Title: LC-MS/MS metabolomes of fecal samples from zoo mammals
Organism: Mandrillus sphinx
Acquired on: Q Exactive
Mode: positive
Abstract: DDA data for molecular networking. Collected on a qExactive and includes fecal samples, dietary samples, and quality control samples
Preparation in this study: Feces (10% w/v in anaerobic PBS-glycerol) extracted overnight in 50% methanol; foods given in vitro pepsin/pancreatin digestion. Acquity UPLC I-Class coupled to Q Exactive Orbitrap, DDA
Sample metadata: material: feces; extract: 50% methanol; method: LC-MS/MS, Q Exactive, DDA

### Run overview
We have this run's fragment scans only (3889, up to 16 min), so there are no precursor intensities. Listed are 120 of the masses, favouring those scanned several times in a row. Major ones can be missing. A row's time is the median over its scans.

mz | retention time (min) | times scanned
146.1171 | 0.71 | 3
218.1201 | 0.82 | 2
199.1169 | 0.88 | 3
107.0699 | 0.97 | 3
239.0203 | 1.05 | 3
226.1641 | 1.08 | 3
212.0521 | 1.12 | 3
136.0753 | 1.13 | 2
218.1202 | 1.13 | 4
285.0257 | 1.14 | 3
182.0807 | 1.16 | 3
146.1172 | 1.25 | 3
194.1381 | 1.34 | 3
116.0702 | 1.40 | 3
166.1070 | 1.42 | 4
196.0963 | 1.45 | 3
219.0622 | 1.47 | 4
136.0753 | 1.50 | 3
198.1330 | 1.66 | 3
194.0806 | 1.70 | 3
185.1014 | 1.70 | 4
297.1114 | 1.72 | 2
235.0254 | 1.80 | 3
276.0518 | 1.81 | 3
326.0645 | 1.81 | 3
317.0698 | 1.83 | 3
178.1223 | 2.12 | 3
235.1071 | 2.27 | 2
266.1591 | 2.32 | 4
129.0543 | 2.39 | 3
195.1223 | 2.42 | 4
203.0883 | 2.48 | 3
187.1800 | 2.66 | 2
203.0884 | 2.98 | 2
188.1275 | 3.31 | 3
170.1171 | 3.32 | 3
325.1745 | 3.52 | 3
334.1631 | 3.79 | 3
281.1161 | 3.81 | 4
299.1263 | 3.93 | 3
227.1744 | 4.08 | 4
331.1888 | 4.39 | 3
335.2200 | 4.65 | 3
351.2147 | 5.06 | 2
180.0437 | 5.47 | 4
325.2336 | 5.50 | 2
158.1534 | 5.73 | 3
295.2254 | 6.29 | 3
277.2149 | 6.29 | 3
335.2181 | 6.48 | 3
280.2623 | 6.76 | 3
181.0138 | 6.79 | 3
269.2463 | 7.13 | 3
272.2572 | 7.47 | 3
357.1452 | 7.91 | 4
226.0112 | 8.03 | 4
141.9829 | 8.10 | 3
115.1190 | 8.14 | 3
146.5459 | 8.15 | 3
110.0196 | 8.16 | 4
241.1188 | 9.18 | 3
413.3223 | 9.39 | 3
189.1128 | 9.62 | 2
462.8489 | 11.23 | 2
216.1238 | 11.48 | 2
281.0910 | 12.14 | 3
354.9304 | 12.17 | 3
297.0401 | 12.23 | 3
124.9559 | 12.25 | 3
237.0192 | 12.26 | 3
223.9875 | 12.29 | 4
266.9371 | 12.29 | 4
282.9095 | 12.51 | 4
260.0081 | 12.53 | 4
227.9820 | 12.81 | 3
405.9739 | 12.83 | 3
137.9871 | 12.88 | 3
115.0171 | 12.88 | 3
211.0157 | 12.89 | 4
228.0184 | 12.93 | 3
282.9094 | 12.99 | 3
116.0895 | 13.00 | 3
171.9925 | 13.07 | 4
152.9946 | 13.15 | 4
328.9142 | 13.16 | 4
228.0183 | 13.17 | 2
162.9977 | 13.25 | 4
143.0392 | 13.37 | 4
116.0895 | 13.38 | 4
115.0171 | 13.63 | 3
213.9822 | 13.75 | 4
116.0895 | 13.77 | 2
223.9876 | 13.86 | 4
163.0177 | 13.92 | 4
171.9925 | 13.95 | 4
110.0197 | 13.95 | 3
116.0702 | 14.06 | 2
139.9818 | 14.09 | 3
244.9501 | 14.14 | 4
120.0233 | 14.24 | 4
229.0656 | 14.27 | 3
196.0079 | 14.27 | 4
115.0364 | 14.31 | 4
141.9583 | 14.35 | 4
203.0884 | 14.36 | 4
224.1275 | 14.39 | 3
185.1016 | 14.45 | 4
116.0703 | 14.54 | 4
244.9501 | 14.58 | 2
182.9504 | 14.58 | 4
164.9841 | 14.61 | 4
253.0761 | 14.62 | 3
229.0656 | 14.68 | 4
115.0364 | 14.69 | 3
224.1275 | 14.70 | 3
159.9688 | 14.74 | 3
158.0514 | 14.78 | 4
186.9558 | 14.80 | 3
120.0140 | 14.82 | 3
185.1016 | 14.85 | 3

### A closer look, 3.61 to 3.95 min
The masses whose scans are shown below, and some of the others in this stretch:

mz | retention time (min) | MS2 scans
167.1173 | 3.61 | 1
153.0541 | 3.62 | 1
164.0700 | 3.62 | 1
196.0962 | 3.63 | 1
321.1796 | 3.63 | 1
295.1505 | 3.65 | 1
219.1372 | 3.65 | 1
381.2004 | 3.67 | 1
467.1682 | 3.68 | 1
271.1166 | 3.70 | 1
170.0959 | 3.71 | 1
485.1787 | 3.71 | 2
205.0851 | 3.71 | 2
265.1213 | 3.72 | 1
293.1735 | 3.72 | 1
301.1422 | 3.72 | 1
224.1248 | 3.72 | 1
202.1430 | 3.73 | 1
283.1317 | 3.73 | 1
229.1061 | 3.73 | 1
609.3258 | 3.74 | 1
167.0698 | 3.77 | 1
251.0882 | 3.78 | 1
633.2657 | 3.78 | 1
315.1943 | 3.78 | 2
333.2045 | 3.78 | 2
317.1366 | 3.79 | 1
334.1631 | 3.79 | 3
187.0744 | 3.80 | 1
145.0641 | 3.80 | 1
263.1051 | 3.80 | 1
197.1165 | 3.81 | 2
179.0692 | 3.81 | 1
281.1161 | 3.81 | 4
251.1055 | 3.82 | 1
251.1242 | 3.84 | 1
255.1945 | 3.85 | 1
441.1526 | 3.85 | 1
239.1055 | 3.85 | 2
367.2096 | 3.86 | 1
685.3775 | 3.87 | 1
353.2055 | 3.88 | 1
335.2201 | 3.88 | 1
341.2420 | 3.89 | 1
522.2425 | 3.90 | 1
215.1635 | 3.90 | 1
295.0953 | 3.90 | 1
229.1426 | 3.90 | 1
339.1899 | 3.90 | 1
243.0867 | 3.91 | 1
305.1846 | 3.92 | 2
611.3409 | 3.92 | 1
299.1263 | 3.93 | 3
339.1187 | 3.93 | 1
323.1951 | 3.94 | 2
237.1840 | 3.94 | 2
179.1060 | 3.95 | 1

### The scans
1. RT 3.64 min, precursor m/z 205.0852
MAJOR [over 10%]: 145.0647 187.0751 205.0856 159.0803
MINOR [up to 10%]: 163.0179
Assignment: Composition C12H13O3+; not identified further. Confidence 1.00.
Peaks:
  205.0856: C12H13O3+ (precursor)
  187.0751: C12H11O2+ loss of H2O
  159.0803: C11H11O+ loss of CH2O2
  145.0647: C10H9O+ loss of C2H4O2

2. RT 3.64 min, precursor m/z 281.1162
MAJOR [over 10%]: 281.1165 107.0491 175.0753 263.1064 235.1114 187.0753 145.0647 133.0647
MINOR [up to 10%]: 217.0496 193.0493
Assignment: Composition C18H17O3+; not identified further. Confidence 1.00.
Peaks:
  281.1165: C18H17O3+ (precursor)
  263.1064: C18H15O2+ loss of H2O
  235.1114: C17H15O+ loss of CH2O2
  187.0753: C12H11O2+ loss of C6H6O
  175.0753: C11H11O2+ loss of C7H6O
  145.0647: C10H9O+ loss of C8H8O2
  133.0647: C9H9O+ loss of C9H8O2
  107.0491: C7H7O+ loss of C11H10O2

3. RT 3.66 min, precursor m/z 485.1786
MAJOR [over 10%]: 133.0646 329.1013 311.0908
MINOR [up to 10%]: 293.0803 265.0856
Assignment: Precursor ion composition C26H29O9+; no structure assigned.
Peaks:
  329.1013: C18H17O6+ loss of C8H12O3
  311.0908: C18H15O5+ loss of C8H14O4
  293.0803: C18H13O4+ loss of C8H16O5
  265.0856: C17H13O3+
  133.0646: C9H9O+

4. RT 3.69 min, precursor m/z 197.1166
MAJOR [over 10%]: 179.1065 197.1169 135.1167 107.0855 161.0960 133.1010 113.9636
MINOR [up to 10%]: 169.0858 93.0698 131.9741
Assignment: C11H16O3, seen as [M+H]+. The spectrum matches Loliolide, CC1(C)CC(O)CC2(C)OC(=O)C=C12 (MSI level 2).
Peaks:
  197.1169: C11H17O3+ (precursor)
  179.1065: C11H15O2+ loss of H2O
  161.0960: C11H13O+ loss of 2 H2O
  135.1167: C10H15+ loss of CH2O3
  133.1010: C10H13+ loss of CH2O2 + H2O
  107.0855: C8H11+ loss of C3H6O3
  93.0698: C7H9+ loss of C4H8O3

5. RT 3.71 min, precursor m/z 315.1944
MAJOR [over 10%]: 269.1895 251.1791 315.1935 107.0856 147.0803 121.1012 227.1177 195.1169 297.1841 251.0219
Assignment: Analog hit: 7-hydroxy-1,4a-dimethyl-9-oxo-7-propan-2-yl-2,3,4,4b,5,6,10,10a-octahydrophenanthrene-1-carboxylic acid | CC(C)C1(O)C=C2C(=O)CC3C(C)(C(=O)O)CCCC3(C)C2CC1 | [M+H-H2O]+ | delta -2.0157 | -H2. Ion formula C20H27O3+. The scaffold is a hypothesis.
Peaks:
  315.1935: C20H27O3+ (precursor)
  297.1841: C20H25O2+ loss of H2O
  269.1895: C19H25O+ loss of CH2O2
  251.1791: C19H23+ loss of CH2O2 + H2O
  195.1169: C15H15+ loss of C5H12O3
  147.0803: C10H11O+ loss of C10H16O2
  121.1012: C9H13+ loss of C11H14O3
  107.0856: C8H11+

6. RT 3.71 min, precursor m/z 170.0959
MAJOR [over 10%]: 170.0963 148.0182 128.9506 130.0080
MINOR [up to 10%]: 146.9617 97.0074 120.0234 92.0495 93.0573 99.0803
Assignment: Best ion formula, uncertain: C12H12N+.

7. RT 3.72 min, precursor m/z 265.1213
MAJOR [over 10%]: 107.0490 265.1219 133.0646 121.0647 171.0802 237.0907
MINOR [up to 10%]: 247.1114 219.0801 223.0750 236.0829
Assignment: Composition C18H17O2+; not identified further. Confidence 1.00.
Peaks:
  265.1219: C18H17O2+ (precursor)
  247.1114: C18H15O+ loss of H2O
  237.0907: C16H13O2+ loss of C2H4
  223.0750: C15H11O2+ loss of C3H6
  219.0801: C16H11O+ loss of C2H6O
  171.0802: C12H11O+ loss of C6H6O
  133.0646: C9H9O+ loss of C9H8O
  121.0647: C8H9O+ loss of C10H8O
  107.0490: C7H7O+ loss of C11H10O

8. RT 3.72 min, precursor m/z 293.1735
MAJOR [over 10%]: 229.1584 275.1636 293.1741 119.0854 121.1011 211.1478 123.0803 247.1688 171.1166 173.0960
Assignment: Composition C17H25O4+; not identified further. Confidence 1.00.
Peaks:
  293.1741: C17H25O4+ (precursor)
  275.1636: C17H23O3+ loss of H2O
  247.1688: C16H23O2+ loss of CH2O2
  229.1584: C16H21O+ loss of CH2O2 + H2O
  211.1478: C16H19+
  173.0960: C12H13O+ loss of C5H12O3
  171.1166: C13H15+ loss of C4H10O4
  123.0803: C8H11O+ loss of C9H14O3
  121.1011: C9H13+ loss of C8H12O4
  119.0854: C9H11+ loss of C8H14O4

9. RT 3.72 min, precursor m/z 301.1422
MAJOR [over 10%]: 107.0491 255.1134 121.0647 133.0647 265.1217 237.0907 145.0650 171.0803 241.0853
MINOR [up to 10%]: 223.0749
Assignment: Composition C18H21O4+; not identified further. Confidence 1.00.
Peaks:
  265.1217: C18H17O2+ loss of 2 H2O
  241.0853: C15H13O3+ loss of C3H8O
  237.0907: C16H13O2+
  223.0749: C15H11O2+
  171.0803: C12H11O+ loss of C6H10O3
  145.0650: C10H9O+ loss of C8H12O3
  133.0647: C9H9O+ loss of C9H12O3
  121.0647: C8H9O+ loss of C10H12O3
  107.0491: C7H7O+ loss of C11H14O3

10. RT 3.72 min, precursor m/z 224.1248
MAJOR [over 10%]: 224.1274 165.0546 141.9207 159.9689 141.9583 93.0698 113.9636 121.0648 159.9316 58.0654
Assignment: Low-mass fragments fit 58.0654 C3H8N+.

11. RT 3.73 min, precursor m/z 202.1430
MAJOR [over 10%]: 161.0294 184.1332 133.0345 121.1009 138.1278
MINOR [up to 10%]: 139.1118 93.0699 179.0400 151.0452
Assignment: Ion C10H20NO3+, likely [M+H]+ of C10H19NO3; structure open. Some main peaks are unassigned, so the spectrum may be mixed.

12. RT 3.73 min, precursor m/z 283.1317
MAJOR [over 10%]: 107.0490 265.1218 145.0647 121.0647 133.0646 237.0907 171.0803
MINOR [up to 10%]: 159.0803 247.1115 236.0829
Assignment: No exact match. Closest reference: Enterodiol, OCC(Cc1cccc(O)c1)C(CO)Cc1cccc(O)c1 ([M+H-H2O]+ 285.1485), shifted by -2.0157 (-H2). That gives C18H19O3+. The formula is firmer than the structure.
Peaks:
  265.1218: C18H17O2+ loss of H2O
  171.0803: C12H11O+ loss of C6H8O2
  159.0803: C11H11O+ loss of C7H8O2
  145.0647: C10H9O+ loss of C8H10O2
  133.0646: C9H9O+ loss of C9H10O2
  121.0647: C8H9O+ loss of C10H10O2
  107.0490: C7H7O+ loss of C11H12O2

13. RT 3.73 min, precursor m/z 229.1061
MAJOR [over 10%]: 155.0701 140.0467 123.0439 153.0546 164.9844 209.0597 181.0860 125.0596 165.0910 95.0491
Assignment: Ion C11H17O5+, likely [M+H]+ of C11H16O5; structure open. Confidence 0.99.
Peaks:
  181.0860: C10H13O3+ loss of CH4O2
  165.0910: C10H13O2+ loss of CH2O2 + H2O
  155.0701: C8H11O3+ loss of C3H6O2
  153.0546: C8H9O3+ loss of C3H8O2
  140.0467: C7H8O3+•
  125.0596: C7H9O2+ loss of C4H8O3
  123.0439: C7H7O2+ loss of C4H10O3
  95.0491: C6H7O+ loss of C5H10O4
Candidates for C11H16O5 [M+H]+, with the chance of each:
  48% 3-(2,6-dimethoxyphenoxy)propane-1,2-diol, COc1cccc(OC)c1OCC(O)CO
  5% 3-(2,3-dimethoxyphenoxy)propane-1,2-diol, COc1cccc(OCC(O)CO)c1OC
  47% something else

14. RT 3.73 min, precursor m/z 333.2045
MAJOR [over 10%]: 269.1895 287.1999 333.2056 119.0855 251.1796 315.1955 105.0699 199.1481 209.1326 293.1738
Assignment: Composition C20H29O4+; not identified further. Confidence 1.00.
Peaks:
  333.2056: C20H29O4+ (precursor)
  315.1955: C20H27O3+ loss of H2O
  293.1738: C17H25O4+ loss of C3H4
  287.1999: C19H27O2+ loss of CH2O2
  269.1895: C19H25O+ loss of CH2O2 + H2O
  251.1796: C19H23+
  199.1481: C15H19+ loss of C5H10O4
  119.0855: C9H11+
  105.0699: C8H9+

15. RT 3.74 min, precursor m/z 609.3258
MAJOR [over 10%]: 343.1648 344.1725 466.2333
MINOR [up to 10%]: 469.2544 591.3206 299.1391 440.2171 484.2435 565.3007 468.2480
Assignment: Composition C33H45N4O7+; not identified further. Confidence 0.93.
Peaks:
  565.3007: C31H41N4O6+ loss of C2H4O
  484.2435: C26H34N3O6+ loss of C7H11NO
  468.2480: C26H34N3O5+ loss of C7H11NO2
  466.2333: C26H32N3O5+ loss of C7H13NO2
  440.2171: C24H30N3O5+ loss of C9H15NO2
  344.1725: C19H24N2O4+•
  343.1648: C19H23N2O4+
  299.1391: C17H19N2O3+

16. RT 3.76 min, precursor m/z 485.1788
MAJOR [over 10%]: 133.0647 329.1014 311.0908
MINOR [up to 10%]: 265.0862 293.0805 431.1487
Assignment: Level 4: C26H29O9+.
Peaks:
  431.1487: C26H23O6+ loss of 3 H2O
  329.1014: C18H17O6+ loss of C8H12O3
  311.0908: C18H15O5+ loss of C8H14O4
  293.0805: C18H13O4+ loss of C8H16O5
  265.0862: C17H13O3+
  133.0647: C9H9O+

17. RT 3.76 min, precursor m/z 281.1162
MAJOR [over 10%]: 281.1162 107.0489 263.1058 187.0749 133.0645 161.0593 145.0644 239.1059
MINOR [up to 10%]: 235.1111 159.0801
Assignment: Composition C18H17O3+; not identified further. Confidence 1.00.
Peaks:
  281.1162: C18H17O3+ (precursor)
  263.1058: C18H15O2+ loss of H2O
  239.1059: C16H15O2+ loss of C2H2O
  235.1111: C17H15O+ loss of CH2O2
  187.0749: C12H11O2+ loss of C6H6O
  161.0593: C10H9O2+ loss of C8H8O
  159.0801: C11H11O+ loss of C7H6O2
  145.0644: C10H9O+ loss of C8H8O2
  133.0645: C9H9O+ loss of C9H8O2
  107.0489: C7H7O+ loss of C11H10O2

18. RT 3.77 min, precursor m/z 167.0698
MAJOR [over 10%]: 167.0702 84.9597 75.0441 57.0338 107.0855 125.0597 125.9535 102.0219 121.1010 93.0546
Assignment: Neutral losses: C2H2O to 125.0597. Low-mass fragments fit 125.0597 C7H9O2+, 107.0855 C8H11+, 93.0546 C3H9O3+, 75.0441 C3H7O2+, 57.0338 C3H5O+.

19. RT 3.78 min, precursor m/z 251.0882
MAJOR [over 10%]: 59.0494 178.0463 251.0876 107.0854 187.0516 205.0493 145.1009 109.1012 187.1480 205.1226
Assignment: Appears at about the same time as scan 13, and together they fit one molecule, C11H16O5, as [M+H]+ there and [M+Na]+ here. So this ion is probably C11H16NaO5+.

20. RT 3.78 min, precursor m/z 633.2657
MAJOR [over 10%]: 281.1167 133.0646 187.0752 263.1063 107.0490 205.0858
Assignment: Low-mass fragments fit 107.0490 C7H7O+. Tentative formulas, best first: C36H41O10+ 0.26.

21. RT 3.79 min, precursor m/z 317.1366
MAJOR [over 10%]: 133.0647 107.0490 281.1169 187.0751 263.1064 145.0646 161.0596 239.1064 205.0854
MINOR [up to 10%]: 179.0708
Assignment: Composition C18H21O5+; not identified further. Confidence 1.00.
Peaks:
  281.1169: C18H17O3+ loss of 2 H2O
  263.1064: C18H15O2+ loss of 3 H2O
  239.1064: C16H15O2+ loss of C2H6O3
  205.0854: C12H13O3+ loss of C6H8O2
  187.0751: C12H11O2+ loss of C6H10O3
  179.0708: C10H11O3+ loss of C8H10O2
  161.0596: C10H9O2+ loss of C8H12O3
  145.0646: C10H9O+ loss of C8H12O4
  133.0647: C9H9O+ loss of C9H12O4
  107.0490: C7H7O+

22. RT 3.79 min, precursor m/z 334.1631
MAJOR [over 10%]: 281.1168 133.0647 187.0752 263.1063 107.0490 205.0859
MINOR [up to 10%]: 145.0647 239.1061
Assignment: Composition C18H24NO5+; not identified further. Confidence 1.00.
Peaks:
  281.1168: C18H17O3+ loss of 2 H2O + NH3
  263.1063: C18H15O2+
  239.1061: C16H15O2+
  205.0859: C12H13O3+ loss of C6H11NO2
  187.0752: C12H11O2+ loss of C6H13NO3
  145.0647: C10H9O+ loss of C8H15NO4
  133.0647: C9H9O+
  107.0490: C7H7O+

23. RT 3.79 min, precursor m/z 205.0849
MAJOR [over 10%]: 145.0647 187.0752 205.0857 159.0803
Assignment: Composition C12H13O3+; not identified further. Confidence 1.00.
Peaks:
  205.0857: C12H13O3+ (precursor)
  187.0752: C12H11O2+ loss of H2O
  159.0803: C11H11O+ loss of CH2O2
  145.0647: C10H9O+ loss of C2H4O2
Candidates for C12H12O3 [M+H]+, with the chance of each:
  4% 3-(3-oxo-1,2-dihydroinden-5-yl)propanoic acid, O=C(O)CCc1ccc2c(c1)C(=O)CC2
  4% 2-(6-methyl-3-oxo-1,2-dihydroinden-1-yl)acetic acid, Cc1ccc2c(c1)C(CC(=O)O)CC2=O
  3% 2-(5-methyl-3-oxo-1,2-dihydroinden-1-yl)acetic acid, Cc1ccc2c(c1)C(=O)CC2CC(=O)O
  89% something else

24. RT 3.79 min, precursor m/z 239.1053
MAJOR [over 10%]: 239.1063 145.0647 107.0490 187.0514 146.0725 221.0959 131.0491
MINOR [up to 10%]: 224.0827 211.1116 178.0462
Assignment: Composition C16H15O2+; not identified further. Confidence 0.98.
Peaks:
  239.1063: C16H15O2+ (precursor)
  224.0827: C15H12O2+•
  221.0959: C16H13O+ loss of H2O
  211.1116: C15H15O+ loss of CO
  146.0725: C10H10O+•
  145.0647: C10H9O+ loss of C6H6O
  131.0491: C9H7O+ loss of C7H8O
  107.0490: C7H7O+ loss of C9H8O

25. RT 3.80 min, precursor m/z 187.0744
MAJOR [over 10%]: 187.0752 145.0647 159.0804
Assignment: Composition C12H11O2+; not identified further. Confidence 0.99.
Peaks:
  187.0752: C12H11O2+ (precursor)
  159.0804: C11H11O+ loss of CO
  145.0647: C10H9O+ loss of C2H2O

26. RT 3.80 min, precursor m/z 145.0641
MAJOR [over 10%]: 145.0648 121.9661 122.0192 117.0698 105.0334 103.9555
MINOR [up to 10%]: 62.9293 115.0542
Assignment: Composition C10H9O+; not identified further.

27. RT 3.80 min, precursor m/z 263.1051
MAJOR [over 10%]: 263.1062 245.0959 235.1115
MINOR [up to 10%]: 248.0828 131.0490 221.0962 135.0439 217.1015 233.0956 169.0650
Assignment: Ion C18H15O2+, likely [M+H]+ of C18H14O2; structure open. Confidence 0.72.
Peaks:
  263.1062: C18H15O2+ (precursor)
  248.0828: C17H12O2+•
  245.0959: C18H13O+ loss of H2O
  235.1115: C17H15O+ loss of CO
  233.0956: C17H13O+ loss of CH2O
  221.0962: C16H13O+ loss of C2H2O
  217.1015: C17H13+ loss of CH2O2
  169.0650: C12H9O+ loss of C6H6O
  135.0439: C8H7O2+ loss of C10H8
  131.0490: C9H7O+ loss of C9H8O

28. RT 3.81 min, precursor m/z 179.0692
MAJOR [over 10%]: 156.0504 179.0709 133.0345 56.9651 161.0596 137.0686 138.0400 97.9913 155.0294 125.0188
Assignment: Best ion formula, uncertain: C10H11O3+. The call may need more than this one scan. Some main peaks are unassigned, so the spectrum may be mixed.

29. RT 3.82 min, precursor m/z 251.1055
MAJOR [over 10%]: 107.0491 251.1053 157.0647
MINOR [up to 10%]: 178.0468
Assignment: Composition C17H15O2+; not identified further. Confidence 0.99.
Peaks:
  251.1053: C17H15O2+ (precursor)
  157.0647: C11H9O+ loss of C6H6O
  107.0491: C7H7O+ loss of C10H8O

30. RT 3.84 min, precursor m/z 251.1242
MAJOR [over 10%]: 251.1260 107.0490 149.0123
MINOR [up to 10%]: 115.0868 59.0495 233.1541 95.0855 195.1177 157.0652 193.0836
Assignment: Best ion formula, uncertain: C12H20NaO4+. Confidence 0.66.
Peaks:
  251.1260: C12H20NaO4+ (precursor)
  193.0836: C9H14NaO3+ loss of C3H6O
  107.0490: C7H7O+
  95.0855: C7H11+ loss of C5H9NaO4
  59.0495: C3H7O+ loss of C9H13NaO3

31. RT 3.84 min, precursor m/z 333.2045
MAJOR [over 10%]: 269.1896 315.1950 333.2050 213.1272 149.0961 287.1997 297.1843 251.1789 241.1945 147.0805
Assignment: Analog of 11a-Hydroxy-4,4,9-trimethyl-9-vinyl-1,2,3,4,9,10,11,11a-octahydrodibenzo[c,e]oxepine-5,7-dione (C=CC1(C)C=C2C(=O)OC(=O)C3=C(CCCC3(C)C)C2(O)CC1); mass difference +16.0313, +CH4. That gives C20H28O4 ([M+H]+). Treat the relationship as a lead only.
Peaks:
  333.2050: C20H29O4+ (precursor)
  315.1950: C20H27O3+ loss of H2O
  297.1843: C20H25O2+ loss of 2 H2O
  287.1997: C19H27O2+ loss of CH2O2
  269.1896: C19H25O+ loss of CH2O2 + H2O
  251.1789: C19H23+
  241.1945: C18H25+ loss of C2H4O4
  213.1272: C15H17O+ loss of C5H12O3
  147.0805: C10H11O+ loss of C10H18O3

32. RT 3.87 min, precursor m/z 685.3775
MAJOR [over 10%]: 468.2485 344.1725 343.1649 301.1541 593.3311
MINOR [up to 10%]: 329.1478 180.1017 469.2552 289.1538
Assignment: Tentative formulas, best first: C36H53N4O9+ 0.09.

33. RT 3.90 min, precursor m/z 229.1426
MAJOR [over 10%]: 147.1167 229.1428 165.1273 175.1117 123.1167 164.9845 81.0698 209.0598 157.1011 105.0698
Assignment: [M+H]+ of C12H20O4. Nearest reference: FA 12:2;O2; the fit is partial. The places of the oxygens and of any double bond are not determined.
Peaks:
  229.1428: C12H21O4+ (precursor)
  175.1117: C12H15O+ loss of 3 H2O
  165.1273: C11H17O+ loss of CH2O2 + H2O
  157.1011: C12H13+
  147.1167: C11H15+
  123.1167: C9H15+ loss of C3H6O4
  105.0698: C8H9+
  81.0698: C6H9+ loss of C6H12O4

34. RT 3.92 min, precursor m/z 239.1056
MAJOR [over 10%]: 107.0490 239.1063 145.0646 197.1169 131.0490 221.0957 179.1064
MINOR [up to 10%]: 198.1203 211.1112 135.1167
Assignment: Composition C16H15O2+; not identified further. Confidence 0.99.
Peaks:
  239.1063: C16H15O2+ (precursor)
  221.0957: C16H13O+ loss of H2O
  211.1112: C15H15O+ loss of CO
  145.0646: C10H9O+ loss of C6H6O
  131.0490: C9H7O+ loss of C7H8O
  107.0490: C7H7O+ loss of C9H8O

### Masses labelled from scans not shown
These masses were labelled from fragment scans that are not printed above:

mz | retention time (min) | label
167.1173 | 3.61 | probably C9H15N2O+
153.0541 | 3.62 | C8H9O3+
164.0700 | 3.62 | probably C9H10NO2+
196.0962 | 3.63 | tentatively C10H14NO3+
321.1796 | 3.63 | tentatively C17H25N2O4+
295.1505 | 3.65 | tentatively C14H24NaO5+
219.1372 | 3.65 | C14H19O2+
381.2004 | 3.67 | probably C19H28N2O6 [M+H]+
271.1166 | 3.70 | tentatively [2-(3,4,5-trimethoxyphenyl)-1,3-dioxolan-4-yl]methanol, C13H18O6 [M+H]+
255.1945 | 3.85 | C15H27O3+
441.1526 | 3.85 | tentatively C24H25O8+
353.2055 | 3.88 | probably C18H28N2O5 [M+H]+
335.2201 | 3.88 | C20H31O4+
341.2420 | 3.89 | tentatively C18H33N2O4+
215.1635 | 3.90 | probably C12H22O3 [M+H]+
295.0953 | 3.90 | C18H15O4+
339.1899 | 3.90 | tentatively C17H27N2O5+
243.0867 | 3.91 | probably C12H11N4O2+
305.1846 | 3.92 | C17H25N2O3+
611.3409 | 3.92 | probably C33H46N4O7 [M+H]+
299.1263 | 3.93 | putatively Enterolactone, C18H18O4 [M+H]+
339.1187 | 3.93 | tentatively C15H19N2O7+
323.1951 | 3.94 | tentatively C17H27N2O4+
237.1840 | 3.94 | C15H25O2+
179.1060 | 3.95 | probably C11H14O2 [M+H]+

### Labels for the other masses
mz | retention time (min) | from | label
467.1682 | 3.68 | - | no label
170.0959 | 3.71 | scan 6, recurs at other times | tentatively C12H12N+ (perhaps background, or a peak's tail)
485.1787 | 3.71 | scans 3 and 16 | C26H29O9+
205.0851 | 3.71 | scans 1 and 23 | C12H13O3+
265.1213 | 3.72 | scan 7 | C18H17O2+
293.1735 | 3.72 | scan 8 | C17H25O4+
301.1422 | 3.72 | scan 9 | C18H21O4+
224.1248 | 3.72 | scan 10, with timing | probably [M+Na]+ of the molecule that gives 202.1430 (C10H19NO3)
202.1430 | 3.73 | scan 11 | probably C10H19NO3 [M+H]+ (the spectrum may be mixed)
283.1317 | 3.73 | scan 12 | C18H19O3+
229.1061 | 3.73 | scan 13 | probably C11H16O5 [M+H]+
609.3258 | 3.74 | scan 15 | C33H45N4O7+
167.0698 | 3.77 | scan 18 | no label
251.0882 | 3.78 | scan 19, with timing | probably [M+Na]+ of the molecule that gives 229.1061 (C11H16O5)
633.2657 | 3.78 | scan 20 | no label
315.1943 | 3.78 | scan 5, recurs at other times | C20H27O3+ (perhaps background, or a peak's tail)
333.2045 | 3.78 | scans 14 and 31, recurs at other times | probably C20H28O4 [M+H]+ (perhaps background, or a peak's tail)
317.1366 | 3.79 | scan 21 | C18H21O5+
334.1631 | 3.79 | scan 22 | C18H24NO5+
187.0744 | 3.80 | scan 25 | C12H11O2+
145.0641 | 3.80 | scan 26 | probably C10H9O+
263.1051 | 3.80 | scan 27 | probably C18H14O2 [M+H]+
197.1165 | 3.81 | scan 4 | putatively Loliolide, C11H16O3 [M+H]+
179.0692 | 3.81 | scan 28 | tentatively C10H11O3+ (the spectrum may be mixed)
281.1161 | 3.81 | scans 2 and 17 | C18H17O3+
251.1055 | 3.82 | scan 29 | C17H15O2+
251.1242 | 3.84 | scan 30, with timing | probably [M+Na]+ of the molecule that gives 229.1426 (tentatively FA 12:2;O2 or an isomer)
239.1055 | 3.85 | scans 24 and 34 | C16H15O2+
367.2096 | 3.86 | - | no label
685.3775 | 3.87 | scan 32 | no label
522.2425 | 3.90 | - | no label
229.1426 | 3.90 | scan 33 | tentatively FA 12:2;O2 or an isomer, C12H20O4 [M+H]+

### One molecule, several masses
- At 3.73 min, 2 masses probably come from one molecule, C10H19NO3: 202.1430 [M+H]+ and 224.1248 [M+Na]+.
- At 3.73 min, 2 masses probably come from one molecule, C11H16O5: 229.1061 [M+H]+ and 251.0882 [M+Na]+.
- At 3.90 min, 2 masses probably come from one molecule, tentatively FA 12:2;O2 or an isomer (C12H20O4): 229.1426 [M+H]+ and 251.1242 [M+Na]+.